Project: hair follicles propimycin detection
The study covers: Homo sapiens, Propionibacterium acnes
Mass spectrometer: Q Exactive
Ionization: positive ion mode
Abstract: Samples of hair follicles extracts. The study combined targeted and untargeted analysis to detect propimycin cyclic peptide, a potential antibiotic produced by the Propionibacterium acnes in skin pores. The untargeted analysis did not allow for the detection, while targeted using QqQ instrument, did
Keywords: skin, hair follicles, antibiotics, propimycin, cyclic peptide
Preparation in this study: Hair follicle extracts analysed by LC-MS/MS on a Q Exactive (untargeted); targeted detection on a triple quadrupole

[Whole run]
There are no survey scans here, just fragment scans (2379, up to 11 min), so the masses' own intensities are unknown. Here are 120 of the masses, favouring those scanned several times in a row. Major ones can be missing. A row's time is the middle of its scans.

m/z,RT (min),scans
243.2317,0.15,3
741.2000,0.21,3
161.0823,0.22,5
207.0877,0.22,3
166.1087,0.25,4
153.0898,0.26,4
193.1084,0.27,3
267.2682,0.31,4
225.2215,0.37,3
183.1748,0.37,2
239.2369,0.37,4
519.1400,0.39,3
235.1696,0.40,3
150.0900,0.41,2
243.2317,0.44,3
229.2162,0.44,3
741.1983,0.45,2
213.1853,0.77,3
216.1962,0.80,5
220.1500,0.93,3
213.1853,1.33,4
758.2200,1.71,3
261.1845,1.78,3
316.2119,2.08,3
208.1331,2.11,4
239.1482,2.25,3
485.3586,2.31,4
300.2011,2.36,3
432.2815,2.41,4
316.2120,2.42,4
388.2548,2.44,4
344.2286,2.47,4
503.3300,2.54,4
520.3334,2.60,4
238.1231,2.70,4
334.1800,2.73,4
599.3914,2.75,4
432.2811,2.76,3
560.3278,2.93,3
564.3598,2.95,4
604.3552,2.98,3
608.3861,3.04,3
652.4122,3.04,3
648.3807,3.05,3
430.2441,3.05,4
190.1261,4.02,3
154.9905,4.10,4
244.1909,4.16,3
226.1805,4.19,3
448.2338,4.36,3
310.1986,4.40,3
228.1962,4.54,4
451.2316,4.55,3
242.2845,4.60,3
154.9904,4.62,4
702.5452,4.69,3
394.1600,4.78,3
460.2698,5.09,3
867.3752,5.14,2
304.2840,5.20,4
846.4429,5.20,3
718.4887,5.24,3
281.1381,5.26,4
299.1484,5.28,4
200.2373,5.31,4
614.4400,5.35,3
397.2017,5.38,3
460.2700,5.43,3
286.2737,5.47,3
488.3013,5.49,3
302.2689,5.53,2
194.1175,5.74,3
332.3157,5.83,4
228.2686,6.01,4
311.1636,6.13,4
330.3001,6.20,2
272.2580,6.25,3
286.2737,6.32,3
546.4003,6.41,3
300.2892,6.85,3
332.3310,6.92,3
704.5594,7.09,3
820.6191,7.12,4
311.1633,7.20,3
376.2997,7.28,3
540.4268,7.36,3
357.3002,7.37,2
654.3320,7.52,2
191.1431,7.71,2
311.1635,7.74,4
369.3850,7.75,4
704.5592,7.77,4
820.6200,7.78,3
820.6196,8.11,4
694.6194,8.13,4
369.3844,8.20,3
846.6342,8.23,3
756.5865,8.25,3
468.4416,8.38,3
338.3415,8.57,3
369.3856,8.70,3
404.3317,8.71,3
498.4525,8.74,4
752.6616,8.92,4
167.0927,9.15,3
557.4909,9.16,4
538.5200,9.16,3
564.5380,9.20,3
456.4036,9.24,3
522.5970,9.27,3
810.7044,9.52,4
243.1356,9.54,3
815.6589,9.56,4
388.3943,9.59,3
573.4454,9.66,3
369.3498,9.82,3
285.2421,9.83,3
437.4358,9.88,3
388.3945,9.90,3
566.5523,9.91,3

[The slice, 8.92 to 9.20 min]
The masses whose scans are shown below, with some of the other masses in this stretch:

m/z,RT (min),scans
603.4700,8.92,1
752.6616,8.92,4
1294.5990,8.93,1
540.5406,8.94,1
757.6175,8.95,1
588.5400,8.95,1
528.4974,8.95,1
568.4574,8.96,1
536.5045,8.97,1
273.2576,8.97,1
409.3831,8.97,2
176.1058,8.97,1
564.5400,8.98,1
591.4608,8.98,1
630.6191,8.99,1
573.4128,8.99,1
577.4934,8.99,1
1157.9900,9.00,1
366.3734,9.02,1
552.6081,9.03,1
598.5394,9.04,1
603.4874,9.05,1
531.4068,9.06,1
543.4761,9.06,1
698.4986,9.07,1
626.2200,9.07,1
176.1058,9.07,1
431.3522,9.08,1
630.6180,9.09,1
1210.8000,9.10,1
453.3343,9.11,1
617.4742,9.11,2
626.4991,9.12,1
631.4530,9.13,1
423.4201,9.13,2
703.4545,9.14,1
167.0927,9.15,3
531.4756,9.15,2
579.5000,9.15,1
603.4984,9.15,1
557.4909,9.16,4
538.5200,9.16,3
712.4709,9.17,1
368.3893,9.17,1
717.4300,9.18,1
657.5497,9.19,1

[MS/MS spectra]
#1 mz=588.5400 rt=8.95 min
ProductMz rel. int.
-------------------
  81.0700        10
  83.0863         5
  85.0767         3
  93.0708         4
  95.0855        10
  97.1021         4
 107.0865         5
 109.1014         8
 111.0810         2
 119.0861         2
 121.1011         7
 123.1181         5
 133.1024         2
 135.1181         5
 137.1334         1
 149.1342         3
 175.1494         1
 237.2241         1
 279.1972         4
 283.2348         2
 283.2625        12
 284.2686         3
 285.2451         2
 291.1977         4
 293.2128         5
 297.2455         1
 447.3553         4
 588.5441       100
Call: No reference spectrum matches. No confident formula. Fragments with one fitting formula: 137.1334 C10H17+, 121.1011 C9H13+, 119.0861 C9H11+, 111.0810 C7H11O+, 109.1014 C8H13+, 107.0865 C8H11+, 97.1021 C7H13+, 95.0855 C7H11+, 93.0708 C7H9+, 85.0767 C4H9N2+, 83.0863 C6H11+, 81.0700 C6H9+.

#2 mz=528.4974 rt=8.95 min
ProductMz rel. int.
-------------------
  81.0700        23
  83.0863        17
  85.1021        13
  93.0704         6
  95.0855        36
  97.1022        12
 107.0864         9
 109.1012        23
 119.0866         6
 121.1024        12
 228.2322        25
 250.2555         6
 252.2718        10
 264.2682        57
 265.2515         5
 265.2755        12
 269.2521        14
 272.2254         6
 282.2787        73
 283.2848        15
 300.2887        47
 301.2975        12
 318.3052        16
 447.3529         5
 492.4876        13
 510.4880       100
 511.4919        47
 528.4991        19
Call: Tentatively the lipid Cer 32:0;O3 (C32H65NO4, [M+H]+). (p = 0.66).
Fragment ions: m/z 81.0700 C6H9+; m/z 83.0863 C6H11+; m/z 85.1021 C6H13+; m/z 93.0704 C7H9+; m/z 95.0855 C7H11+; m/z 97.1022 C7H13+; m/z 107.0864 C8H11+; m/z 109.1012 C8H13+; m/z 119.0866 C9H11+; m/z 228.2322 C14H30NO+; m/z 264.2682 C18H34N+; m/z 265.2515 C18H33O+; m/z 282.2787 C18H36NO+; m/z 300.2887 C18H38NO2+; m/z 510.4880 C32H64NO3+ (loss of H2O); m/z 528.4991 C32H66NO4+ precursor

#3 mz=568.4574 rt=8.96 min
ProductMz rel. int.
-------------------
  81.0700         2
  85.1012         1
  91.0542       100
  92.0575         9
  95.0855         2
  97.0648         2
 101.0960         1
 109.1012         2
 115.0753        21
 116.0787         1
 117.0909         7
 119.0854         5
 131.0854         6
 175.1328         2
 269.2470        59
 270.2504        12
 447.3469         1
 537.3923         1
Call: Likely formula C33H58O6 ([M+NH4]+, ion C33H62NO6+). (p = 0.87). Class: Benzene and substituted derivatives.
Possible structures for C33H58O6 [M+NH4]+ (probability): CCCCCCCCCCCCCC(=O)OCC(C)OCC(C)OCC(C)OCC(C)OCc1ccccc1 (in silico), p=0.07; CCCCCCCCCCCCCC(=O)OC(C)COC(C)COC(C)COC(C)COCc1ccccc1 (in silico), p=0.03; not listed, p=0.90
Fragment ions: m/z 91.0542 C7H7+; m/z 115.0753 C6H11O2+; m/z 117.0909 C6H13O2+; m/z 119.0854 C9H11+; m/z 131.0854 C10H11+; m/z 269.2470 C17H33O2+

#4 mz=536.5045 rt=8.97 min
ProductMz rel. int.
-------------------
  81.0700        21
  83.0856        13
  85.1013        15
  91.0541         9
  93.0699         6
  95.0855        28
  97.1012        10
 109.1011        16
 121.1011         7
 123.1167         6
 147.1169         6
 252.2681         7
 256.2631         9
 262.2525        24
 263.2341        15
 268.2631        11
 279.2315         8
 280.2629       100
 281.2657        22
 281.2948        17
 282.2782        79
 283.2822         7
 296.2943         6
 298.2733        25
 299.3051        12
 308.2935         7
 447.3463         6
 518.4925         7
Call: Likely formula C34H65NO3 ([M+H]+, ion C34H66NO3+). (p = 0.89).
Possible structures for C34H65NO3 [M+H]+ (probability): CCCCCCCCCCCCCC=CC(O)C(C=O)NC(=O)CCCCCCCCCCCCCCC, p=0.13; not listed, p=0.87
Fragment ions: m/z 81.0700 C6H9+; m/z 83.0856 C6H11+; m/z 85.1013 C6H13+; m/z 91.0541 C7H7+; m/z 93.0699 C7H9+; m/z 95.0855 C7H11+; m/z 97.1012 C7H13+; m/z 109.1011 C8H13+; m/z 121.1011 C9H13+; m/z 123.1167 C9H15+; m/z 147.1169 C11H15+; m/z 252.2681 C17H34N+; m/z 256.2631 C16H34NO+; m/z 262.2525 C18H32N+; m/z 268.2631 C17H34NO+; m/z 279.2315 C18H31O2+; m/z 280.2629 C18H34NO+; m/z 282.2782 C18H36NO+; m/z 296.2943 C19H38NO+; m/z 298.2733 C18H36NO2+; m/z 308.2935 C20H38NO+; m/z 518.4925 C34H64NO2+ (loss of H2O)

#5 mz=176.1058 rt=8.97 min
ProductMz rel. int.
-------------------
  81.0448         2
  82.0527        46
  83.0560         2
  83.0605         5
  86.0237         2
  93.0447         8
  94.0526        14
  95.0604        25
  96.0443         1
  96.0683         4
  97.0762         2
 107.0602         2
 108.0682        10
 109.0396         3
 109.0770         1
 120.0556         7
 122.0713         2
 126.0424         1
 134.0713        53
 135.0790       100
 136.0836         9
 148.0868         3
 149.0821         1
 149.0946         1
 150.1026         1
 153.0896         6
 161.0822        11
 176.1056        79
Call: Best ion formula, uncertain: C11H14NO+. This spectrum alone may not be enough to confirm it.

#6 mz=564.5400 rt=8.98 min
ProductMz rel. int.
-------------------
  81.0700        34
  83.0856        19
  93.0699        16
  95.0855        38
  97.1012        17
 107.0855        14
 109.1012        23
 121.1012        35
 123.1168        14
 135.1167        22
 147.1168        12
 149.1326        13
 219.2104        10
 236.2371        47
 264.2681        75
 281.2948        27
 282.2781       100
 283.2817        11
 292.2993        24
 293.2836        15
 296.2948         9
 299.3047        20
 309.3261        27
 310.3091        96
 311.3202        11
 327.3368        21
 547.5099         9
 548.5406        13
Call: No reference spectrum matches. No confident formula. Fragments with one fitting formula: 149.1326 C11H17+, 147.1168 C11H15+, 135.1167 C10H15+, 123.1168 C9H15+, 121.1012 C9H13+, 109.1012 C8H13+, 107.0855 C8H11+, 97.1012 C7H13+, 95.0855 C7H11+, 93.0699 C7H9+, 83.0856 C6H11+, 81.0700 C6H9+.

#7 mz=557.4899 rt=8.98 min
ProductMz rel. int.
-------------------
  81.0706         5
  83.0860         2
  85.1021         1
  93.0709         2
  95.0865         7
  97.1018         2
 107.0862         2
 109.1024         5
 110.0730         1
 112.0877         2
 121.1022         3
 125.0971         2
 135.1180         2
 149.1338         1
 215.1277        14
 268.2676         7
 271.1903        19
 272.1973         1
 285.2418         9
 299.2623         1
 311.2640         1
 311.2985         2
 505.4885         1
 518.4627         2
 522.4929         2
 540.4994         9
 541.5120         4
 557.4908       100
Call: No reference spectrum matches. No confident formula. Fragments with one fitting formula: 135.1180 C10H15+, 125.0971 C8H13O+, 121.1022 C9H13+, 107.0862 C8H11+, 97.1018 C7H13+, 95.0865 C7H11+, 93.0709 C7H9+, 85.1021 C6H13+, 83.0860 C6H11+, 81.0706 C6H9+.

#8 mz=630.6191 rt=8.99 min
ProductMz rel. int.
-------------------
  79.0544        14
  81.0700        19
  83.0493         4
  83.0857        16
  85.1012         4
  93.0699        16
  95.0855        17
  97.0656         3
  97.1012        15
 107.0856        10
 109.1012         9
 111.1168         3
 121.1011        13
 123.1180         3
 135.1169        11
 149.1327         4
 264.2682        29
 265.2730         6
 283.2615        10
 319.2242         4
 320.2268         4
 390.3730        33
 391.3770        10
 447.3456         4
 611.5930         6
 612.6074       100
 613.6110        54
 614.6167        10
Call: Best ion formula, uncertain: C42H80NO2+. (p = 0.80).
Fragment ions: m/z 79.0544 C6H7+; m/z 81.0700 C6H9+; m/z 83.0857 C6H11+; m/z 93.0699 C7H9+; m/z 95.0855 C7H11+; m/z 97.1012 C7H13+; m/z 107.0856 C8H11+; m/z 109.1012 C8H13+; m/z 121.1011 C9H13+; m/z 135.1169 C10H15+; m/z 264.2682 C18H34N+; m/z 283.2615 C18H35O2+; m/z 390.3730 C26H48NO+; m/z 612.6074 C42H78NO+ (loss of H2O)

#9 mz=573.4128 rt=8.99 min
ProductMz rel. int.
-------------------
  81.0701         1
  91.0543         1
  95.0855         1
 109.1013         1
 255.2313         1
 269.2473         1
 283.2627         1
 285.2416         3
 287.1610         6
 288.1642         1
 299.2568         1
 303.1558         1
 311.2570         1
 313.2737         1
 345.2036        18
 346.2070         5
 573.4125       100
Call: Elutes with scan 3, and together they fit one molecule, C33H58O6, as [M+NH4]+ there and [M+Na]+ here. The ion is then C33H58NaO6+.
Fragment ions: m/z 81.0701 C6H9+; m/z 95.0855 C7H11+; m/z 109.1013 C8H13+; m/z 269.2473 C17H33O2+; m/z 283.2627 C18H35O2+; m/z 285.2416 C17H33O3+; m/z 287.1610 C16H24NaO3+; m/z 303.1558 C16H24NaO4+; m/z 345.2036 C19H30NaO4+; m/z 573.4125 C33H58NaO6+ precursor

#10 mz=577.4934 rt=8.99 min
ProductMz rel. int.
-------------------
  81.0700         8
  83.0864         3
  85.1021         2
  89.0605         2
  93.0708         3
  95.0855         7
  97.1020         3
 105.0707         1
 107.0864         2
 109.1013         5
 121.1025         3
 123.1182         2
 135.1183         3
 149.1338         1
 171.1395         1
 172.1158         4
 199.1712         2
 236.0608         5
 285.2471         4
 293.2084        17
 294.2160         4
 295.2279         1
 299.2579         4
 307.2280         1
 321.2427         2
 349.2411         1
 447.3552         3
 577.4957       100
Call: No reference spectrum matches. No confident formula. Fragments with one fitting formula: 109.1013 C8H13+, 107.0864 C8H11+, 105.0707 C8H9+, 97.1020 C7H13+, 95.0855 C7H11+, 93.0708 C7H9+, 89.0605 C4H9O2+, 85.1021 C6H13+, 83.0864 C6H11+, 81.0700 C6H9+.

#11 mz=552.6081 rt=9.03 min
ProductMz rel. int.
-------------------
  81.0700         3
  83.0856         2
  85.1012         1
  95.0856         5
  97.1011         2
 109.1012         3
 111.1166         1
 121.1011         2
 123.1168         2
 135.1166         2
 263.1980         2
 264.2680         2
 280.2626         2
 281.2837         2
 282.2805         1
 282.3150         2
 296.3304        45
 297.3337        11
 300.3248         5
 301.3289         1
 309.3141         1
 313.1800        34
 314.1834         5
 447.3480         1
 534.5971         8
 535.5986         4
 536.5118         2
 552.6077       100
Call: Best ion formula, uncertain: C37H78NO+. (p = 0.55).
Fragment ions: m/z 81.0700 C6H9+; m/z 83.0856 C6H11+; m/z 95.0856 C7H11+; m/z 97.1011 C7H13+; m/z 109.1012 C8H13+; m/z 123.1168 C9H15+; m/z 281.2837 C19H37O+; m/z 282.3150 C19H40N+; m/z 296.3304 C20H42N+; m/z 300.3248 C19H42NO+; m/z 534.5971 C37H76N+ (loss of H2O); m/z 552.6077 C37H78NO+ precursor

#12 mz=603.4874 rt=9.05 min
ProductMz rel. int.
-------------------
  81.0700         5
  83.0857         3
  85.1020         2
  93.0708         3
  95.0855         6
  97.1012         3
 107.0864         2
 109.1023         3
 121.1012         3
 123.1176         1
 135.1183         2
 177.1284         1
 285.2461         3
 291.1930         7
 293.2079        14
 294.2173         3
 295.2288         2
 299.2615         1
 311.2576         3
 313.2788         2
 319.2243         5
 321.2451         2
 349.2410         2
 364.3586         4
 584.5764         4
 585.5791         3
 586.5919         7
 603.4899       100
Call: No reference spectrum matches. No confident formula. Fragments with one fitting formula: 123.1176 C9H15+, 121.1012 C9H13+, 109.1023 C8H13+, 107.0864 C8H11+, 97.1012 C7H13+, 95.0855 C7H11+, 93.0708 C7H9+, 85.1020 C6H13+, 83.0857 C6H11+, 81.0700 C6H9+.

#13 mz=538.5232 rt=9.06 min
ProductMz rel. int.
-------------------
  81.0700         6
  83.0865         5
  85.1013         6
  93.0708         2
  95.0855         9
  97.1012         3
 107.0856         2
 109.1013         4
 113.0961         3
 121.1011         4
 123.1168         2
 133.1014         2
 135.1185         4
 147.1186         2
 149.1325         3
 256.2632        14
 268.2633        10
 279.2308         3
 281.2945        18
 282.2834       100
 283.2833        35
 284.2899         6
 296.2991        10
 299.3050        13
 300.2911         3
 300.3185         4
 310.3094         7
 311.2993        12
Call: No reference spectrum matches. No confident formula. Fragments with one fitting formula: 95.0855 C7H11+, 85.1013 C6H13+, 81.0700 C6H9+.

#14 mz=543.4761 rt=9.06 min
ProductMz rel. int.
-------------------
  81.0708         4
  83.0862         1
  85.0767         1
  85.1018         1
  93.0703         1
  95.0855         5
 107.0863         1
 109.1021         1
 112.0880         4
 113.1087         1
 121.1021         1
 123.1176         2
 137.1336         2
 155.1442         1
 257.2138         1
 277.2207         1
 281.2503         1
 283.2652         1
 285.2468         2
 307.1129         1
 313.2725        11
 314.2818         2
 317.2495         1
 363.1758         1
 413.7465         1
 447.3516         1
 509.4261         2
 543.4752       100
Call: Best ion formula, uncertain: C34H64NaO3+. Another ion of the same compound would help confirm this. (p = 0.69).
Fragment ions: m/z 81.0708 C6H9+; m/z 83.0862 C6H11+; m/z 85.1018 C6H13+; m/z 93.0703 C7H9+; m/z 95.0855 C7H11+; m/z 107.0863 C8H11+; m/z 109.1021 C8H13+; m/z 121.1021 C9H13+; m/z 123.1176 C9H15+; m/z 137.1336 C10H17+; m/z 155.1442 C10H19O+; m/z 283.2652 C18H35O2+; m/z 313.2725 C19H37O3+; m/z 543.4752 C34H64NaO3+ precursor

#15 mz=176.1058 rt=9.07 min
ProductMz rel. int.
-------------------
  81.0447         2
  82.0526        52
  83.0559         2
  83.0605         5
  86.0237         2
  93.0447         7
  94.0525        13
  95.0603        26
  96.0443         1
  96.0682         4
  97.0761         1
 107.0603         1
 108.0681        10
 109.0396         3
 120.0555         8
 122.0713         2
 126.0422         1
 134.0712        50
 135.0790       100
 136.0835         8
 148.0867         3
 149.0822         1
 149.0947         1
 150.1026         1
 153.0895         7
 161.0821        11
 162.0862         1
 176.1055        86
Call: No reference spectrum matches. No confident formula.

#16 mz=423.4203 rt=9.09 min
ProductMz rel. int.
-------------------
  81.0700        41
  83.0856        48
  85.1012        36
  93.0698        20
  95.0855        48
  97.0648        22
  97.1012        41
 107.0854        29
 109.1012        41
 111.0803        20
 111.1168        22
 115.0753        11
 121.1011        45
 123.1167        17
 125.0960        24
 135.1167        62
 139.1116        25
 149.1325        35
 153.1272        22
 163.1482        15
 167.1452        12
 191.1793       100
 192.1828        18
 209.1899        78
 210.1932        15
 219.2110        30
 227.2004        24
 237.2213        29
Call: Likely formula C28H54O2 ([M+H]+, ion C28H55O2+). (p = 0.92). Class: Fatty Acyls.
Fragment ions: m/z 81.0700 C6H9+; m/z 83.0856 C6H11+; m/z 85.1012 C6H13+; m/z 93.0698 C7H9+; m/z 95.0855 C7H11+; m/z 97.0648 C6H9O+; m/z 97.1012 C7H13+; m/z 107.0854 C8H11+; m/z 109.1012 C8H13+; m/z 111.0803 C7H11O+; m/z 111.1168 C8H15+; m/z 115.0753 C6H11O2+; m/z 121.1011 C9H13+; m/z 123.1167 C9H15+; m/z 125.0960 C8H13O+; m/z 135.1167 C10H15+; m/z 139.1116 C9H15O+; m/z 149.1325 C11H17+; m/z 153.1272 C10H17O+; m/z 163.1482 C12H19+; m/z 191.1793 C14H23+; m/z 209.1899 C14H25O+; m/z 219.2110 C16H27+; m/z 227.2004 C14H27O2+ (loss of C14H28); m/z 237.2213 C16H29O+ (loss of C12H26O)

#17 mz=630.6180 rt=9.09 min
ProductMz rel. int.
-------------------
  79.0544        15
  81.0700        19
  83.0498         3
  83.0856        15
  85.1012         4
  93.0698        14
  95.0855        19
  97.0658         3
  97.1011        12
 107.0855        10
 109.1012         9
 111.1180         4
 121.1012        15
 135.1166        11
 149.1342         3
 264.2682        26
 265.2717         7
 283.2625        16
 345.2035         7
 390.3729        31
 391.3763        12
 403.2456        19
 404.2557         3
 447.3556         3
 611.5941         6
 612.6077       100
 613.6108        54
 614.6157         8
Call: Best ion formula, uncertain: C42H80NO2+. (p = 0.82).
Fragment ions: m/z 79.0544 C6H7+; m/z 81.0700 C6H9+; m/z 83.0856 C6H11+; m/z 85.1012 C6H13+; m/z 93.0698 C7H9+; m/z 95.0855 C7H11+; m/z 97.1011 C7H13+; m/z 107.0855 C8H11+; m/z 109.1012 C8H13+; m/z 121.1012 C9H13+; m/z 135.1166 C10H15+; m/z 264.2682 C18H34N+; m/z 283.2625 C18H35O2+; m/z 390.3729 C26H48NO+; m/z 612.6077 C42H78NO+ (loss of H2O)

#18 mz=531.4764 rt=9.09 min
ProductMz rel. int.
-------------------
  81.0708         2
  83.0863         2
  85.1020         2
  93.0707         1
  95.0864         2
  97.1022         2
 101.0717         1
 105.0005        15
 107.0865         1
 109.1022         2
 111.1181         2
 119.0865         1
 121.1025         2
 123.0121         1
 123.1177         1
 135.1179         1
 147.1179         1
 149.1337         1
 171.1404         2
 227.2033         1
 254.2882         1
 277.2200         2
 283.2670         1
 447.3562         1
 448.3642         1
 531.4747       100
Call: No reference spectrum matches. No confident formula. Fragments with one fitting formula: 119.0865 C9H11+, 109.1022 C8H13+, 107.0865 C8H11+, 97.1022 C7H13+, 95.0864 C7H11+, 93.0707 C7H9+, 85.1020 C6H13+, 83.0863 C6H11+, 81.0708 C6H9+.

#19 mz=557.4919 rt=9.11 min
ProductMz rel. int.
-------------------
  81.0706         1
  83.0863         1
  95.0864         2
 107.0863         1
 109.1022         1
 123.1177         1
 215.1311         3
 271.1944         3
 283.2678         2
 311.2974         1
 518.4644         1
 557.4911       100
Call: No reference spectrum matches. No confident formula. Fragments with one fitting formula: 123.1177 C9H15+, 109.1022 C8H13+, 107.0863 C8H11+, 95.0864 C7H11+, 83.0863 C6H11+, 81.0706 C6H9+.

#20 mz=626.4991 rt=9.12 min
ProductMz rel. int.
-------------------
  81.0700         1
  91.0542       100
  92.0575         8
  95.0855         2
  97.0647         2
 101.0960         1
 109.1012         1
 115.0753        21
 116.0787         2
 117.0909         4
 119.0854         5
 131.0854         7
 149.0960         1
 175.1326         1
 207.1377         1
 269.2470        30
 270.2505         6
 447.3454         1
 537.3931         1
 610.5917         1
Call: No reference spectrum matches. No confident formula. Fragments with one fitting formula: 131.0854 C10H11+, 119.0854 C9H11+, 91.0542 C7H7+.

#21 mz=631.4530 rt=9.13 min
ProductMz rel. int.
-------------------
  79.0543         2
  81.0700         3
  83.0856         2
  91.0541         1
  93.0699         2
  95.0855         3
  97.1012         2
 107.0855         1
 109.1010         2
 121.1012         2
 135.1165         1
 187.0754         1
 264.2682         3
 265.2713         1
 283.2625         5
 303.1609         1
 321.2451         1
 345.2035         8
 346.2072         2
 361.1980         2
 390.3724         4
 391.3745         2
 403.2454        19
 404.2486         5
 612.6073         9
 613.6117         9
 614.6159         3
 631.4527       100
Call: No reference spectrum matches. No confident formula. Fragments with one fitting formula: 135.1165 C10H15+, 121.1012 C9H13+, 109.1010 C8H13+, 107.0855 C8H11+, 97.1012 C7H13+, 95.0855 C7H11+, 93.0699 C7H9+, 83.0856 C6H11+, 81.0700 C6H9+, 79.0543 C6H7+.

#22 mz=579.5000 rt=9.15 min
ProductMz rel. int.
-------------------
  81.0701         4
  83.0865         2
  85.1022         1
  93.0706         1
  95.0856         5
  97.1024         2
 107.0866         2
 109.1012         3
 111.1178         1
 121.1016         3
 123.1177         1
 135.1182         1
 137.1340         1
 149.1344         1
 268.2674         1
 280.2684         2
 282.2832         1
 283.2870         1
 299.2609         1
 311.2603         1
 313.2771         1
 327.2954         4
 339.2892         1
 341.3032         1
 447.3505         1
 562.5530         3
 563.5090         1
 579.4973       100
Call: Best ion formula, uncertain: C36H67O5+.
Fragment ions: m/z 81.0701 C6H9+; m/z 83.0865 C6H11+; m/z 85.1022 C6H13+; m/z 93.0706 C7H9+; m/z 95.0856 C7H11+; m/z 107.0866 C8H11+; m/z 109.1012 C8H13+; m/z 111.1178 C8H15+; m/z 121.1016 C9H13+; m/z 123.1177 C9H15+; m/z 311.2603 C19H35O3+; m/z 339.2892 C21H39O3+; m/z 341.3032 C21H41O3+; m/z 579.4973 C36H67O5+ precursor

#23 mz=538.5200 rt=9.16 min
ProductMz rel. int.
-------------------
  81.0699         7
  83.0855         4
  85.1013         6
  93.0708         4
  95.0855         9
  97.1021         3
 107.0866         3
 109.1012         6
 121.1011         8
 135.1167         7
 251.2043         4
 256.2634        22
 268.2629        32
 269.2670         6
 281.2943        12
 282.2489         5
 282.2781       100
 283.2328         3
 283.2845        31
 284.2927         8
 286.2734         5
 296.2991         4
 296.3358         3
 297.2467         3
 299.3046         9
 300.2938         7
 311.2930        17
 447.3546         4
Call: Likely formula C34H67NO3 ([M+H]+, ion C34H68NO3+). This scan alone may not settle the call. (p = 0.91).
Possible structures for C34H67NO3 [M+H]+ (probability): 2-(hexadecanoylamino)ethyl hexadecanoate, CCCCCCCCCCCCCCCC(=O)NCCOC(=O)CCCCCCCCCCCCCCC, p=0.23; N-hexadecanoyl-N-(2-hydroxyethyl)hexadecanamide, CCCCCCCCCCCCCCCC(=O)N(CCO)C(=O)CCCCCCCCCCCCCCC, p=0.06; not listed, p=0.71
Fragment ions: m/z 81.0699 C6H9+; m/z 83.0855 C6H11+; m/z 85.1013 C6H13+; m/z 95.0855 C7H11+; m/z 109.1012 C8H13+; m/z 121.1011 C9H13+; m/z 135.1167 C10H15+; m/z 256.2634 C16H34NO+; m/z 268.2629 C17H34NO+; m/z 282.2781 C18H36NO+; m/z 286.2734 C17H36NO2+; m/z 311.2930 C20H39O2+

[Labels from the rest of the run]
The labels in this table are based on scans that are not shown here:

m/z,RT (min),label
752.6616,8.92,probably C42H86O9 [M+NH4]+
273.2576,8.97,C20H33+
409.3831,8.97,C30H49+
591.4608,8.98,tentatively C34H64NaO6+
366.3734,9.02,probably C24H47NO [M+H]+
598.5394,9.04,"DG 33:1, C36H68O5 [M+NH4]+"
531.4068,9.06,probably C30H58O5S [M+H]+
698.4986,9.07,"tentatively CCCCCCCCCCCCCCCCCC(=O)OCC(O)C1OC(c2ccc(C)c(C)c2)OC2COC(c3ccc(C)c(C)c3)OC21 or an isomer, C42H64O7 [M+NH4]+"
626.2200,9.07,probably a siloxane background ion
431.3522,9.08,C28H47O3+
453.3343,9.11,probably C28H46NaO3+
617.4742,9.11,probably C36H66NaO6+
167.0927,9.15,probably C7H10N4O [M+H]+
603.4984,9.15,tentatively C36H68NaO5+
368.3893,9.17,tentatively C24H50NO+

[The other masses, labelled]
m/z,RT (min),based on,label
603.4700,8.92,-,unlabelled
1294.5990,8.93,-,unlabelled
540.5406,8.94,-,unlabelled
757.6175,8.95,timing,probably [M+Na]+ of the molecule that gives 752.6616 (C42H86O9)
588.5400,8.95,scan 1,unlabelled
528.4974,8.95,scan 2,"tentatively Cer 32:0;O3, C32H65NO4 [M+H]+"
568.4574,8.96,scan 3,probably C33H58O6 [M+NH4]+
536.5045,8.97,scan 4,probably C34H65NO3 [M+H]+
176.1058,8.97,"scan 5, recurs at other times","tentatively C11H14NO+ (perhaps background, or a peak's tail)"
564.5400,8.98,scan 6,unlabelled
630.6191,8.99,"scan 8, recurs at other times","tentatively C42H80NO2+ (perhaps background, or a peak's tail)"
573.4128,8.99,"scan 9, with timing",probably [M+Na]+ of the molecule that gives 568.4574 (C33H58O6)
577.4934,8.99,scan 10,unlabelled
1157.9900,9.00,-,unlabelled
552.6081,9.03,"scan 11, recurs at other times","tentatively C37H78NO+ (perhaps background, or a peak's tail)"
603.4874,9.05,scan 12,unlabelled
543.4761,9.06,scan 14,tentatively C34H64NaO3+
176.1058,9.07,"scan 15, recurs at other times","unlabelled (perhaps background, or a peak's tail)"
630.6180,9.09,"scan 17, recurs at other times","tentatively C42H80NO2+ (perhaps background, or a peak's tail)"
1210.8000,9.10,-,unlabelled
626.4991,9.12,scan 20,unlabelled
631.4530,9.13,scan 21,unlabelled
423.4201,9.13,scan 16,probably C28H54O2 [M+H]+
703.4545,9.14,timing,probably [M+Na]+ of the molecule that gives 698.4986 (C42H64O7)
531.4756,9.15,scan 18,unlabelled
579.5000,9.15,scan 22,tentatively C36H67O5+
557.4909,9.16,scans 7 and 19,unlabelled
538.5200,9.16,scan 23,probably C34H67NO3 [M+H]+
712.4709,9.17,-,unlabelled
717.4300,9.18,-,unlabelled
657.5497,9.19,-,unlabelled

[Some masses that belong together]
- At 8.92 min, 2 masses probably come from one molecule, C42H86O9: 752.6616 [M+NH4]+ and 757.6175 [M+Na]+.
- At 8.96 min, 2 masses probably come from one molecule, C33H58O6: 568.4574 [M+NH4]+ and 573.4128 [M+Na]+.
- At 9.07 min, 2 masses probably come from one molecule, tentatively CCCCCCCCCCCCCCCCCC(=O)OCC(O)C1OC(c2ccc(C)c(C)c2)OC2COC(c3ccc(C)c(C)c3)OC21 or an isomer (C42H64O7): 698.4986 [M+NH4]+ and 703.4545 [M+Na]+.